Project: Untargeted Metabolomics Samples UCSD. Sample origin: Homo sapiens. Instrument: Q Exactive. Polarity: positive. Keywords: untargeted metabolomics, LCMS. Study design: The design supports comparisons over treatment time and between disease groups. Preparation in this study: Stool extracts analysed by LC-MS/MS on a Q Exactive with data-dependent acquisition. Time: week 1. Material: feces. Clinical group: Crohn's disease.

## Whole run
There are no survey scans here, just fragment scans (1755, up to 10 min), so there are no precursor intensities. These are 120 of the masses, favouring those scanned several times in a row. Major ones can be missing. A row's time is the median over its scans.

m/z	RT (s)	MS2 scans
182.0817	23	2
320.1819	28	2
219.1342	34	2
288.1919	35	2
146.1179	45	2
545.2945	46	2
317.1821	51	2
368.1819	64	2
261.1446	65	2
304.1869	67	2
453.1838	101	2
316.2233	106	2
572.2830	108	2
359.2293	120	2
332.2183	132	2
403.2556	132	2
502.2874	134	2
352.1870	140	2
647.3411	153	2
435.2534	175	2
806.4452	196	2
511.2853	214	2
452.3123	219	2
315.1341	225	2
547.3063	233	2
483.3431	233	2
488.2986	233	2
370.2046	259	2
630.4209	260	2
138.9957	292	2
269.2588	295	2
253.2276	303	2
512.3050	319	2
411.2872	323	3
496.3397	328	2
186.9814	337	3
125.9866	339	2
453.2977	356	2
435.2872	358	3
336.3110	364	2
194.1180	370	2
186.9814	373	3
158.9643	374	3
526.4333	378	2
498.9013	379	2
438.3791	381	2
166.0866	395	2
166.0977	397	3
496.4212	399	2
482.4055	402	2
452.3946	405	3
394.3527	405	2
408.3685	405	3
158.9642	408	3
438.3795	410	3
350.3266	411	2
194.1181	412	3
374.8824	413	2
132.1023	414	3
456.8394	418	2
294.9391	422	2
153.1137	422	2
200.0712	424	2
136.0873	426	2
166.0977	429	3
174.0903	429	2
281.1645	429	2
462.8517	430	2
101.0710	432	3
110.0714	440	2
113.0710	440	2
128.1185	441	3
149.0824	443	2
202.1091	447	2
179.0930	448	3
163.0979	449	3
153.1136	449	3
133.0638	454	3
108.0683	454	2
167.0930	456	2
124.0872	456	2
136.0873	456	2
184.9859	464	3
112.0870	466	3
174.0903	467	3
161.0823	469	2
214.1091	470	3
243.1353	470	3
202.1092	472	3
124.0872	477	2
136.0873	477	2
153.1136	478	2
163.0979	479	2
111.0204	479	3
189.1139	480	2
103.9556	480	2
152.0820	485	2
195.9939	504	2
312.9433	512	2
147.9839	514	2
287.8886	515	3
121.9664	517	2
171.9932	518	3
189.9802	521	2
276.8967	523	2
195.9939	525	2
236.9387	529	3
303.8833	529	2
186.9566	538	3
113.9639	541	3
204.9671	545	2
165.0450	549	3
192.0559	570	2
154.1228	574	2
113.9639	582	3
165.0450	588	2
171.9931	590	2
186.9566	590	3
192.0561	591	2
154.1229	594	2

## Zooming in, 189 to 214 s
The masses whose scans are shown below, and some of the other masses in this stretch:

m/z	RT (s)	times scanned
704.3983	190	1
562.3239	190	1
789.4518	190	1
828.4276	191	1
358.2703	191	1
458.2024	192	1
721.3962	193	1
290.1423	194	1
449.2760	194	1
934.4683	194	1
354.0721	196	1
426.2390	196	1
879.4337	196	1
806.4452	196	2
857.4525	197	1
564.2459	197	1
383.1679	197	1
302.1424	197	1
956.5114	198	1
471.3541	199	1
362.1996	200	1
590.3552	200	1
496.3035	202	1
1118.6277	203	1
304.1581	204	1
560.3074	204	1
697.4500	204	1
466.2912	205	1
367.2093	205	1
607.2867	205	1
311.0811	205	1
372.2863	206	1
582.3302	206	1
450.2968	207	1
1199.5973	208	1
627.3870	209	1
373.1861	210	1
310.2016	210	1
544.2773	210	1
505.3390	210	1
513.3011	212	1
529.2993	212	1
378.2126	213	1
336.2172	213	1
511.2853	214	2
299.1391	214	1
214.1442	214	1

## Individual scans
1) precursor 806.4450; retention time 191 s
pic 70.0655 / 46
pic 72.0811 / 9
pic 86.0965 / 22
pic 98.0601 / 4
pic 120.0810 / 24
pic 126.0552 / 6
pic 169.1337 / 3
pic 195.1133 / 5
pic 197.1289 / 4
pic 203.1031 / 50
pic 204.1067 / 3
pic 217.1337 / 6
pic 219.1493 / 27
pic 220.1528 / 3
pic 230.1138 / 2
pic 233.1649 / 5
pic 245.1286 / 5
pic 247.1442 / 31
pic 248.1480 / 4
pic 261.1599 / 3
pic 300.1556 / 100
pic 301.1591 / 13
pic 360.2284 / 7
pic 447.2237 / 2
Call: Ion formula C42H60N7O9+; adduct and structure open. Estimated probability 0.99. Likely class: Polypeptides.
Peak assignments: 70.0655 = C4H8N+ | 72.0811 = C4H10N+ | 86.0965 = C5H12N+ | 98.0601 = C5H8NO+ | 120.0810 = C8H10N+ | 126.0552 = C6H8NO2+ | 195.1133 = C10H15N2O2+ | 203.1031 = C8H15N2O4+ | 217.1337 = C13H17N2O+ | 219.1493 = C13H19N2O+ | 233.1649 = C14H21N2O+ | 245.1286 = C14H17N2O2+ | 247.1442 = C14H19N2O2+ | 300.1556 = C13H22N3O5+ | 360.2284 = C20H30N3O3+

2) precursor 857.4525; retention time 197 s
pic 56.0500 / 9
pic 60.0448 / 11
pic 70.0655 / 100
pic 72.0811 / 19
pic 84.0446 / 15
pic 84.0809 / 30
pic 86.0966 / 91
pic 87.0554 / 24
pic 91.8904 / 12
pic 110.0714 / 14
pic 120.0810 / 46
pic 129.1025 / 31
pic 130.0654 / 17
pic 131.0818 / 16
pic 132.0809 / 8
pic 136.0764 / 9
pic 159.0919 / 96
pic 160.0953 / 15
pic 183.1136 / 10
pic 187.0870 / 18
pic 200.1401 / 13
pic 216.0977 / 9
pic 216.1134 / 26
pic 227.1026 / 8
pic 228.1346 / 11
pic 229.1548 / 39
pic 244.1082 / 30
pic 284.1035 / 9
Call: Low-mass fragments fit 159.0919 C10H11N2+, 136.0764 C8H10NO+, 132.0809 C9H10N+, 131.0818 C5H11N2O2+, 130.0654 C9H8N+, 129.1025 C6H13N2O+, 120.0810 C8H10N+, 110.0714 C5H8N3+, 87.0554 C3H7N2O+, 86.0966 C5H12N+, 84.0809 C5H10N+, 84.0446 C4H6NO+, 72.0811 C4H10N+, 70.0655 C4H8N+, 60.0448 C2H6NO+, 56.0500 C3H6N+. Often a marker: 159.0919 (tryptophan immonium), 130.0654 (indole methylene), 120.0810 (phenylalanine immonium); isomers are possible.

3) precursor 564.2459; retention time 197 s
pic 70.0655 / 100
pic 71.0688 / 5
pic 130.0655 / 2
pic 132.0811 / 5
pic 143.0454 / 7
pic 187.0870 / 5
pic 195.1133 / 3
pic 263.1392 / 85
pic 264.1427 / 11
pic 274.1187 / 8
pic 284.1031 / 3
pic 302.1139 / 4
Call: Ion formula C29H34N5O7+; adduct and structure open. Estimated probability 1.00. Likely class: Carboxylic acids and derivatives.
Peak assignments: 70.0655 = C4H8N+ | 132.0811 = C9H10N+ | 143.0454 = C5H7N2O3+ | 187.0870 = C11H11N2O+ | 263.1392 = C14H19N2O3+ | 274.1187 = C14H16N3O3+ | 302.1139 = C15H16N3O4+

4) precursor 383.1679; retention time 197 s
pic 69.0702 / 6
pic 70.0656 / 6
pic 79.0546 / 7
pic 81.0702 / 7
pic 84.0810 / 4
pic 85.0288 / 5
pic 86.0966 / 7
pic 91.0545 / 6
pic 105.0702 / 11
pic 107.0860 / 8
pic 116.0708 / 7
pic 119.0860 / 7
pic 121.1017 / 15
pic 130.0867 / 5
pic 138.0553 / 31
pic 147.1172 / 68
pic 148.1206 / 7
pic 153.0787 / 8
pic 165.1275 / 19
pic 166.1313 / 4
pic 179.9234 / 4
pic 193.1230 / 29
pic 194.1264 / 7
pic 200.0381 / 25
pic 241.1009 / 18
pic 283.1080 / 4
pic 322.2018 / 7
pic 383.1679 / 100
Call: Low-mass fragments fit 165.1275 C11H17O+, 147.1172 C11H15+, 138.0553 C7H8NO2+, 130.0867 C6H12NO2+, 121.1017 C9H13+, 119.0860 C9H11+, 116.0708 C5H10NO2+, 107.0860 C8H11+, 105.0702 C8H9+, 91.0545 C7H7+, 86.0966 C5H12N+, 85.0288 C4H5O2+, 84.0810 C5H10N+, 81.0702 C6H9+, 79.0546 C6H7+, 70.0656 C4H8N+, 69.0702 C5H9+.

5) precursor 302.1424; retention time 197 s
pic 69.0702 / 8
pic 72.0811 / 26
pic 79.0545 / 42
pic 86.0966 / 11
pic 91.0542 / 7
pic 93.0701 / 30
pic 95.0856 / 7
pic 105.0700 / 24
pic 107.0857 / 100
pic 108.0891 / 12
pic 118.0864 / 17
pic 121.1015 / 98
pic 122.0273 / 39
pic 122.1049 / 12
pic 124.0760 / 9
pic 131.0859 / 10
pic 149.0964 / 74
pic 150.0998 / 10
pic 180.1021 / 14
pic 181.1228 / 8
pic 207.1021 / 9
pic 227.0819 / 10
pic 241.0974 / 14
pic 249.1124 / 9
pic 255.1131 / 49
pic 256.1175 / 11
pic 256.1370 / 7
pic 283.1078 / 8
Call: Tentative formulas, best first: C14H24NO4S+ 0.63; C17H21ClN3+ 0.37. If right, neutral C14H23NO4S, [M+H]+. If C14H24NO4S+: assigned ions: 256.1370 C13H22NO2S+, 207.1021 C12H15O3+, 181.1228 C11H17O2+, 180.1021 C10H14NO2+, 149.0964 C10H13O+, 131.0859 C10H11+, 124.0760 C7H10NO+, 122.0273 C3H8NO2S+, 121.1015 C9H13+, 118.0864 C5H12NO2+, 107.0857 C8H11+, 105.0700 C8H9+, 95.0856 C7H11+, 93.0701 C7H9+, 91.0542 C7H7+, 86.0966 C5H12N+, 79.0545 C6H7+, 72.0811 C4H10N+, 69.0702 C5H9+.

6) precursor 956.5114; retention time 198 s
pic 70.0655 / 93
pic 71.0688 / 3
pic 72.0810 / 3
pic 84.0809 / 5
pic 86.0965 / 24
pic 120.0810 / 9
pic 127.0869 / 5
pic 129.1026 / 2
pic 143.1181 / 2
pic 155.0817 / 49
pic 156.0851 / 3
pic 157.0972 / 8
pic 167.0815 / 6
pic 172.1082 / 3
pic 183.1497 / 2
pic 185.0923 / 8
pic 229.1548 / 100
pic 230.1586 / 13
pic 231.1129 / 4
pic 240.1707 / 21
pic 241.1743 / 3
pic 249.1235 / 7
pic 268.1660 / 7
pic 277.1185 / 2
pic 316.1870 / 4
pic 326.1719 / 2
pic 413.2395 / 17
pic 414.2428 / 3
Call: Low-mass fragments fit 167.0815 C8H11N2O2+, 157.0972 C7H13N2O2+, 155.0817 C7H11N2O2+, 127.0869 C6H11N2O+, 120.0810 C8H10N+, 86.0965 C5H12N+, 84.0809 C5H10N+, 70.0655 C4H8N+. Often a marker: 86.0965 (leucine or isoleucine immonium), 70.0655 (proline immonium); isomers are possible.

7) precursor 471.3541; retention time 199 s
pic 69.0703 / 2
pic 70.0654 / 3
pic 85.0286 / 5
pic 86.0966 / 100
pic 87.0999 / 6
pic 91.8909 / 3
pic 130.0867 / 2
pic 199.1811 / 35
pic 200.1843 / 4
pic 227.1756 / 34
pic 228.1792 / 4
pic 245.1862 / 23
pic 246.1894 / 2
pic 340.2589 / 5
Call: Ion C24H47N4O5+, likely [M+H]+ of C24H46N4O5; structure open. Estimated probability 0.98.
Peak assignments: 85.0286 = C4H5O2+ | 86.0966 = C5H12N+ | 199.1811 = C11H23N2O+ | 227.1756 = C12H23N2O2+ | 245.1862 = C12H25N2O3+

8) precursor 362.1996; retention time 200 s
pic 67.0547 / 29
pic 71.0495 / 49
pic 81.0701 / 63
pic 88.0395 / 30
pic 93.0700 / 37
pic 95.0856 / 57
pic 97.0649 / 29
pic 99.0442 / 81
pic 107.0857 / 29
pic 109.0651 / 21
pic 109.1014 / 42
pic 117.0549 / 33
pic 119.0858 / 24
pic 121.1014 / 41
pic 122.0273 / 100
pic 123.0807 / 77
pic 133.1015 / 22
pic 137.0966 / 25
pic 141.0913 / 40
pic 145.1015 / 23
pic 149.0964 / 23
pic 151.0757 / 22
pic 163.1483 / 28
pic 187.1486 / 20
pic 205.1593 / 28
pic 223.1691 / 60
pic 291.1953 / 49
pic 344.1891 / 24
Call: Ion C17H32NO5S+, likely [M+H]+ of C17H31NO5S; structure open. Estimated probability 0.72.
Peak assignments: 67.0547 = C5H7+ | 71.0495 = C4H7O+ | 81.0701 = C6H9+ | 88.0395 = C3H6NO2+ | 93.0700 = C7H9+ | 95.0856 = C7H11+ | 97.0649 = C6H9O+ | 99.0442 = C5H7O2+ | 107.0857 = C8H11+ | 109.0651 = C7H9O+ | 109.1014 = C8H13+ | 117.0549 = C5H9O3+ | 119.0858 = C9H11+ | 121.1014 = C9H13+ | 122.0273 = C3H8NO2S+ | 123.0807 = C8H11O+ | 133.1015 = C10H13+ | 137.0966 = C9H13O+ | 141.0913 = C8H13O2+ | 145.1015 = C11H13+ | 149.0964 = C10H13O+ | 151.0757 = C9H11O2+ | 163.1483 = C12H19+ (C5H13NO5S lost) | 187.1486 = C14H19+ | 205.1593 = C14H21O+ | 223.1691 = C14H23O2+ (C3H9NO3S lost) | 344.1891 = C17H30NO4S+ (H2O lost)

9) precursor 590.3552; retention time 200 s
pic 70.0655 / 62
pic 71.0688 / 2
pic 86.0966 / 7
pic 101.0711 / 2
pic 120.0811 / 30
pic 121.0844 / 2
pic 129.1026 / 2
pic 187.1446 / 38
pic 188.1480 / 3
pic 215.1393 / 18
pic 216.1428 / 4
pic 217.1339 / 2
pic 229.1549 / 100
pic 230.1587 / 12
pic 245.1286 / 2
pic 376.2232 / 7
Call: Ion C30H48N5O7+, likely [M+H]+ of C30H47N5O7; structure open. Estimated probability 0.99. Likely class: Polypeptides.
Peak assignments: 70.0655 = C4H8N+ | 86.0966 = C5H12N+ | 120.0811 = C8H10N+ | 187.1446 = C9H19N2O2+ | 215.1393 = C10H19N2O3+ | 229.1549 = C11H21N2O3+ | 376.2232 = C20H30N3O4+

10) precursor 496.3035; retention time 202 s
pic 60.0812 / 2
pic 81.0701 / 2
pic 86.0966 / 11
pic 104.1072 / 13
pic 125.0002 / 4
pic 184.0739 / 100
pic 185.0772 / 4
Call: Lipid PC 15:0 (C23H46NO8P, [M+H]+); chains and positions are not fixed. Estimated probability 0.93.
Peak assignments: 86.0966 = C5H12N+ | 104.1072 = C5H14NO+ | 125.0002 = C2H6O4P+ | 184.0739 = C5H15NO4P+

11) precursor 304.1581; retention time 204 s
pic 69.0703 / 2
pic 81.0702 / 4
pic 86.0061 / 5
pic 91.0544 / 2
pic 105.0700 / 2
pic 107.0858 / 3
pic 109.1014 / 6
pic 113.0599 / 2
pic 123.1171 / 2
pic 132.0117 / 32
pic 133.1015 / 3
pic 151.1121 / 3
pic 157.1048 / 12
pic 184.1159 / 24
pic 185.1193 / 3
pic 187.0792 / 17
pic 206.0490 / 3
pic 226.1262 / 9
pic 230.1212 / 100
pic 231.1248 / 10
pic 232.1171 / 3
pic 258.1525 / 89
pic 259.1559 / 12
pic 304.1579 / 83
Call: Ion C14H26NO4S+, likely [M+H]+ of C14H25NO4S; structure open. Estimated probability 0.97. Likely class: Carboxylic acids and derivatives.
Peak assignments: 81.0702 = C6H9+ | 86.0061 = C3H4NS+ | 109.1014 = C8H13+ (C6H13NO4S lost) | 132.0117 = C4H6NO2S+ (C10H20O2 lost) | 157.1048 = C9H17S+ (C5H9NO4 lost) | 184.1159 = C10H18NS+ (C4H8O4 lost) | 187.0792 = C9H15O2S+ (C5H11NO2 lost) | 226.1262 = C12H20NOS+ (C2H6O3 lost) | 230.1212 = C11H20NO2S+ (C3H6O2 lost) | 258.1525 = C13H24NO2S+ (CH2O2 lost) | 304.1579 = precursor

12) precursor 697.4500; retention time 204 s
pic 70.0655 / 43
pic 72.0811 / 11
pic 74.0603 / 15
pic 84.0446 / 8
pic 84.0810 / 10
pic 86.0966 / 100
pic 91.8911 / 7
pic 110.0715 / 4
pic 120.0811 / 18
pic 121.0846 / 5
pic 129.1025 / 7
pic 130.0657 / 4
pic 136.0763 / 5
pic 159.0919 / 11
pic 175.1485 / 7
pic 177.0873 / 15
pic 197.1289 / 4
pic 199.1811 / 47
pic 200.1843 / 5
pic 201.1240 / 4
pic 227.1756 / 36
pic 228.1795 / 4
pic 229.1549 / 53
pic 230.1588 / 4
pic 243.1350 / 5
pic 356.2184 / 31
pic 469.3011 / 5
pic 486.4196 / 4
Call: Tentative formulas, best first: C34H61N6O9+ 0.26. Low-mass fragments fit 159.0919 C10H11N2+, 129.1025 C6H13N2O+, 120.0811 C8H10N+, 86.0966 C5H12N+, 84.0810 C5H10N+, 84.0446 C4H6NO+, 74.0603 C3H8NO+, 72.0811 C4H10N+, 70.0655 C4H8N+. Often a marker: 120.0811 (phenylalanine immonium), 86.0966 (leucine or isoleucine immonium), 70.0655 (proline immonium); isomers are possible.

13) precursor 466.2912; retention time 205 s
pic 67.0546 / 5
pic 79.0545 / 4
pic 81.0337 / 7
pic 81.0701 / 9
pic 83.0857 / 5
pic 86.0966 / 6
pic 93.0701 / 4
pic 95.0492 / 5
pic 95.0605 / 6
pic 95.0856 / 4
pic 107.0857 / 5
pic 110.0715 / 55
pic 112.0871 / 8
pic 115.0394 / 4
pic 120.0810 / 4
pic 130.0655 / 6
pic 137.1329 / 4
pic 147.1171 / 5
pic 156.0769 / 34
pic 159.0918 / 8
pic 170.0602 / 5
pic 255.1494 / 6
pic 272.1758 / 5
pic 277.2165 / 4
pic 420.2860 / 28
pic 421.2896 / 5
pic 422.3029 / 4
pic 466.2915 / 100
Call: Tentative composition C24H40N3O6+. Estimated probability 0.64.
Peak assignments: 67.0546 = C5H7+ | 79.0545 = C6H7+ | 81.0337 = C5H5O+ | 81.0701 = C6H9+ | 83.0857 = C6H11+ | 86.0966 = C5H12N+ | 93.0701 = C7H9+ | 95.0492 = C6H7O+ | 95.0605 = C5H7N2+ | 95.0856 = C7H11+ | 107.0857 = C8H11+ | 110.0715 = C5H8N3+ | 112.0871 = C5H10N3+ | 115.0394 = C5H7O3+ | 120.0810 = C8H10N+ | 130.0655 = C9H8N+ | 137.1329 = C10H17+ | 147.1171 = C11H15+ | 156.0769 = C6H10N3O2+ | 159.0918 = C10H11N2+ | 170.0602 = C11H8NO+ | 255.1494 = C16H19N2O+ | 272.1758 = C16H22N3O+ (C8H18O5 lost) | 277.2165 = C18H29O2+ (C6H11N3O4 lost) | 420.2860 = C23H38N3O4+ (CH2O2 lost) | 422.3029 = C23H40N3O4+ (CO2 lost) | 466.2915 = precursor

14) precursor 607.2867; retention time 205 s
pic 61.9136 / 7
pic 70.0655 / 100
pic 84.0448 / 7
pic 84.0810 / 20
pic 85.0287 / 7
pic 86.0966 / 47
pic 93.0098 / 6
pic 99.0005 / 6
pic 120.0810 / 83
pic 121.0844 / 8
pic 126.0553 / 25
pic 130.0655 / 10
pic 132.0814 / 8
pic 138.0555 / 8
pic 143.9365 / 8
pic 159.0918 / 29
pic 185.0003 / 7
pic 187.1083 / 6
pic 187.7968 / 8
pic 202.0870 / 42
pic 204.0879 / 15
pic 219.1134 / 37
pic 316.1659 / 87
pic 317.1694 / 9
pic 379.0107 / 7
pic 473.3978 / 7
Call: Low-mass fragments fit 159.0918 C10H11N2+, 138.0555 C7H8NO2+, 132.0814 C9H10N+, 130.0655 C9H8N+, 126.0553 C6H8NO2+, 120.0810 C8H10N+, 86.0966 C5H12N+, 85.0287 C4H5O2+, 84.0810 C5H10N+, 84.0448 C4H6NO+, 70.0655 C4H8N+. Often a marker: 159.0918 (tryptophan immonium), 120.0810 (phenylalanine immonium), 86.0966 (leucine or isoleucine immonium); isomers are possible.

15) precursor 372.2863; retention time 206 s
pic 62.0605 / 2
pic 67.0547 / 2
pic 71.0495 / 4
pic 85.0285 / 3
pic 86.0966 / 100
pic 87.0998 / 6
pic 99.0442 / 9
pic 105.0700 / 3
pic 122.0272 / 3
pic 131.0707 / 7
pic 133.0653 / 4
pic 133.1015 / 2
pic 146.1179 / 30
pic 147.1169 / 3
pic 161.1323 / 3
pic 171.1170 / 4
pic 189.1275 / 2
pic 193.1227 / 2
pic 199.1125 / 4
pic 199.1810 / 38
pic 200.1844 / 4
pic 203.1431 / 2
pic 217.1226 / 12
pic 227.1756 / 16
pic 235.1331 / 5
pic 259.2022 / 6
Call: Ion C19H38N3O4+, likely [M+H]+ of C19H37N3O4; structure open. Estimated probability 0.95.
Peak assignments: 86.0966 = C5H12N+ | 99.0442 = C5H7O2+ | 131.0707 = C6H11O3+ | 146.1179 = C7H16NO2+ | 199.1810 = C11H23N2O+ (C8H15NO3 lost) | 227.1756 = C12H23N2O2+ (C7H15NO2 lost) | 259.2022 = C13H27N2O3+ (C6H11NO lost)

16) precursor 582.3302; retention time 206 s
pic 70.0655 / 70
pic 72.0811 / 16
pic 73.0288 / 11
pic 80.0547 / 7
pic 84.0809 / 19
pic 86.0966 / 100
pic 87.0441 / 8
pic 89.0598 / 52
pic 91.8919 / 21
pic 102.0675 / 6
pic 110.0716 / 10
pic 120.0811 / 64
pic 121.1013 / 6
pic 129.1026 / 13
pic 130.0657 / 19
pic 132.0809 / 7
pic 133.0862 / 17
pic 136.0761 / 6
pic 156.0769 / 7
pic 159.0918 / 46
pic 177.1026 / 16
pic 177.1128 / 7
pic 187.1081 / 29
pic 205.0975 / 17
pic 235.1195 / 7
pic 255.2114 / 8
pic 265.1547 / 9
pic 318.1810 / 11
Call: Tentative formulas, best first: C29H49N3O7P+ 0.18. Low-mass fragments fit 159.0918 C10H11N2+, 156.0769 C6H10N3O2+, 136.0761 C8H10NO+, 133.0862 C6H13O3+, 132.0809 C9H10N+, 130.0657 C9H8N+, 129.1026 C6H13N2O+, 121.1013 C9H13+, 120.0811 C8H10N+, 110.0716 C5H8N3+, 89.0598 C4H9O2+, 87.0441 C4H7O2+, 86.0966 C5H12N+, 84.0809 C5H10N+, 73.0288 C3H5O2+, 72.0811 C4H10N+, 70.0655 C4H8N+. Often a marker: 159.0918 (tryptophan immonium), 133.0862 (polyethylene glycol unit), 130.0657 (indole methylene); isomers are possible.

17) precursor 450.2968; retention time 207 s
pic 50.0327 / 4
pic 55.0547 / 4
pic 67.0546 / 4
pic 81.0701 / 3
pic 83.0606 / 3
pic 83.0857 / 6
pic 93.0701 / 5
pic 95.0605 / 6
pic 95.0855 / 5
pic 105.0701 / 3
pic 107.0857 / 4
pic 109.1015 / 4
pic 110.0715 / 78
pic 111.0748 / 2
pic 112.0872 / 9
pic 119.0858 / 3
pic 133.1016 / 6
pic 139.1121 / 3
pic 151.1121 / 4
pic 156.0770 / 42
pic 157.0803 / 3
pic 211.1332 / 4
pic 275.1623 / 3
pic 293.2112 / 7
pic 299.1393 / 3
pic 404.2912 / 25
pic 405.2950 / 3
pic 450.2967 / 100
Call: Tentative composition C24H40N3O5+. Estimated probability 0.58.
Peak assignments: 55.0547 = C4H7+ | 67.0546 = C5H7+ | 81.0701 = C6H9+ | 83.0857 = C6H11+ | 93.0701 = C7H9+ | 95.0605 = C5H7N2+ | 95.0855 = C7H11+ | 107.0857 = C8H11+ | 109.1015 = C8H13+ | 110.0715 = C5H8N3+ | 112.0872 = C5H10N3+ | 133.1016 = C10H13+ | 151.1121 = C10H15O+ | 156.0770 = C6H10N3O2+ | 211.1332 = C12H19O3+ | 293.2112 = C18H29O3+ (C6H11N3O2 lost) | 404.2912 = C23H38N3O3+ (CH2O2 lost) | 450.2967 = precursor

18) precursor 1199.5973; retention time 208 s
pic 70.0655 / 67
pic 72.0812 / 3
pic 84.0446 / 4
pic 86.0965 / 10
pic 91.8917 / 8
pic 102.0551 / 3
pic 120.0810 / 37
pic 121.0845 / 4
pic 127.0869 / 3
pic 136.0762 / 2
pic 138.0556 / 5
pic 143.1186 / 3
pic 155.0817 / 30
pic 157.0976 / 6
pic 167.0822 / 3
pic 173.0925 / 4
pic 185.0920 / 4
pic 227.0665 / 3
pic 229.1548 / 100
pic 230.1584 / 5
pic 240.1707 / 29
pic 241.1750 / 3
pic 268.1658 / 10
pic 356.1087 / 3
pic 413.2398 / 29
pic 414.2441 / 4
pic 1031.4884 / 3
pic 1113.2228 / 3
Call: Low-mass fragments fit 157.0976 C7H13N2O2+, 155.0817 C7H11N2O2+, 138.0556 C7H8NO2+, 120.0810 C8H10N+, 86.0965 C5H12N+, 70.0655 C4H8N+. Often a marker: 120.0810 (phenylalanine immonium), 70.0655 (proline immonium); isomers are possible.

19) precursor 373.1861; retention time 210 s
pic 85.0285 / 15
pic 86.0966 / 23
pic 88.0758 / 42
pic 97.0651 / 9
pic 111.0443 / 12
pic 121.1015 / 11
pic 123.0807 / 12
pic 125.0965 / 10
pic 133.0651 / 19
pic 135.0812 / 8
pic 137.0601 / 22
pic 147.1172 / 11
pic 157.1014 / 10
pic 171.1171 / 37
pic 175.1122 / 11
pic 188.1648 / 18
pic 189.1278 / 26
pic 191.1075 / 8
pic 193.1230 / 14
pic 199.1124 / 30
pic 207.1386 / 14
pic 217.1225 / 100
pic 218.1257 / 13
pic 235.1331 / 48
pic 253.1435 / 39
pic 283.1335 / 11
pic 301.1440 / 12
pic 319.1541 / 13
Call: Losses from the precursor: 3 H2O to 319.1541, C6H12O6 to 193.1230. Low-mass fragments fit 171.1171 C13H15+, 157.1014 C12H13+, 147.1172 C11H15+, 137.0601 C8H9O2+, 135.0812 C9H11O+, 125.0965 C8H13O+, 123.0807 C8H11O+, 121.1015 C9H13+, 111.0443 C6H7O2+, 97.0651 C6H9O+, 88.0758 C4H10NO+, 86.0966 C5H12N+, 85.0285 C4H5O2+. Often a marker: 86.0966 (leucine or isoleucine immonium); isomers are possible.

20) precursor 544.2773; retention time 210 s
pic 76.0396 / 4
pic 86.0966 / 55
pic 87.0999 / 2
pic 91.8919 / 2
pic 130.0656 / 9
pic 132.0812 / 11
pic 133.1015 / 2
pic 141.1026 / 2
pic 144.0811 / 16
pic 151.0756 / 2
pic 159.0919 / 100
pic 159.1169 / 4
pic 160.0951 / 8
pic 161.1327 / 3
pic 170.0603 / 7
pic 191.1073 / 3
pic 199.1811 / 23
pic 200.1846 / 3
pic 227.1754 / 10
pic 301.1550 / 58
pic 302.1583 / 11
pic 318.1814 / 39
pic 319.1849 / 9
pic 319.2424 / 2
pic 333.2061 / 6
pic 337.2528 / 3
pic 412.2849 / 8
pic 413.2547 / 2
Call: Ion C27H38N5O7+, likely [M+H]+ of C27H37N5O7; structure open. Estimated probability 0.76.
Peak assignments: 86.0966 = C5H12N+ | 130.0656 = C9H8N+ | 132.0812 = C9H10N+ | 144.0811 = C10H10N+ | 159.0919 = C10H11N2+ | 170.0603 = C11H8NO+ | 199.1811 = C11H23N2O+ | 227.1754 = C12H23N2O2+ | 301.1550 = C17H21N2O3+ | 318.1814 = C17H24N3O3+ | 333.2061 = C20H29O4+

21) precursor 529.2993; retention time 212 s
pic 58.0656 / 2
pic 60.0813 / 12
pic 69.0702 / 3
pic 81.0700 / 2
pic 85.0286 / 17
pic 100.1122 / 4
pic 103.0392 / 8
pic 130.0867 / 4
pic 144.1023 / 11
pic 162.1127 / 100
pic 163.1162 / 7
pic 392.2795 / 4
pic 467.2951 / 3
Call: Low-mass fragments fit 162.1127 C7H16NO3+, 144.1023 C7H14NO2+, 103.0392 C4H7O3+, 85.0286 C4H5O2+, 60.0813 C3H10N+. Often a marker: 85.0286 (the acylcarnitine marker); isomers are possible.

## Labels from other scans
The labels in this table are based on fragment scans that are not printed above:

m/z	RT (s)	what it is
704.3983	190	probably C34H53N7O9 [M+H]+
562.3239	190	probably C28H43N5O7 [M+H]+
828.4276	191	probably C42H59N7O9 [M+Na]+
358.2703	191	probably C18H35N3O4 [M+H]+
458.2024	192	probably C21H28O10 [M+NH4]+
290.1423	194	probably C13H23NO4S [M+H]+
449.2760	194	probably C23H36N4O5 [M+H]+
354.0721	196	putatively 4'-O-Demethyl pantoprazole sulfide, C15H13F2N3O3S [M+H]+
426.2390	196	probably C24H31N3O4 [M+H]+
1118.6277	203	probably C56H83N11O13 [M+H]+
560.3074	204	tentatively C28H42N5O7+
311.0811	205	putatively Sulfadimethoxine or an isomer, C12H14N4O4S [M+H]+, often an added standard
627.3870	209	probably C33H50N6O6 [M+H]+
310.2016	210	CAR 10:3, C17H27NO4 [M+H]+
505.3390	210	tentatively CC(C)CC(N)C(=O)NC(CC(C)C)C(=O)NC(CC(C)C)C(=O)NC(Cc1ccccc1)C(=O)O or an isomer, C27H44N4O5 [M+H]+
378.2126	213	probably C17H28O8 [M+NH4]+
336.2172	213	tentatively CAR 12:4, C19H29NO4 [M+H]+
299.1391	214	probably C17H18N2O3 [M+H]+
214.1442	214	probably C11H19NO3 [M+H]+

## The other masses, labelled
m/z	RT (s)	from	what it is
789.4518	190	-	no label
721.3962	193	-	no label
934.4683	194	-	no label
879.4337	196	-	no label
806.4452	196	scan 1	C42H60N7O9+
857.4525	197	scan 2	no label
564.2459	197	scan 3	C29H34N5O7+
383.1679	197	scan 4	no label
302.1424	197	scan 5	no label
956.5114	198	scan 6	no label
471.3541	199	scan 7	probably C24H46N4O5 [M+H]+
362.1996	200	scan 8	probably C17H31NO5S [M+H]+
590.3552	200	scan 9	probably C30H47N5O7 [M+H]+
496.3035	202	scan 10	PC 15:0, C23H46NO8P [M+H]+
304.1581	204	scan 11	probably C14H25NO4S [M+H]+
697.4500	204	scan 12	no label
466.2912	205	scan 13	tentatively C24H40N3O6+
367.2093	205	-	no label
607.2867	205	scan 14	no label
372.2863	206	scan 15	probably C19H37N3O4 [M+H]+
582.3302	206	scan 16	no label
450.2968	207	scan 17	tentatively C24H40N3O5+
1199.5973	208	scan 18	no label
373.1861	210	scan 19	no label
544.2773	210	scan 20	probably C27H37N5O7 [M+H]+
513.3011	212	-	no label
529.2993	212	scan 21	no label
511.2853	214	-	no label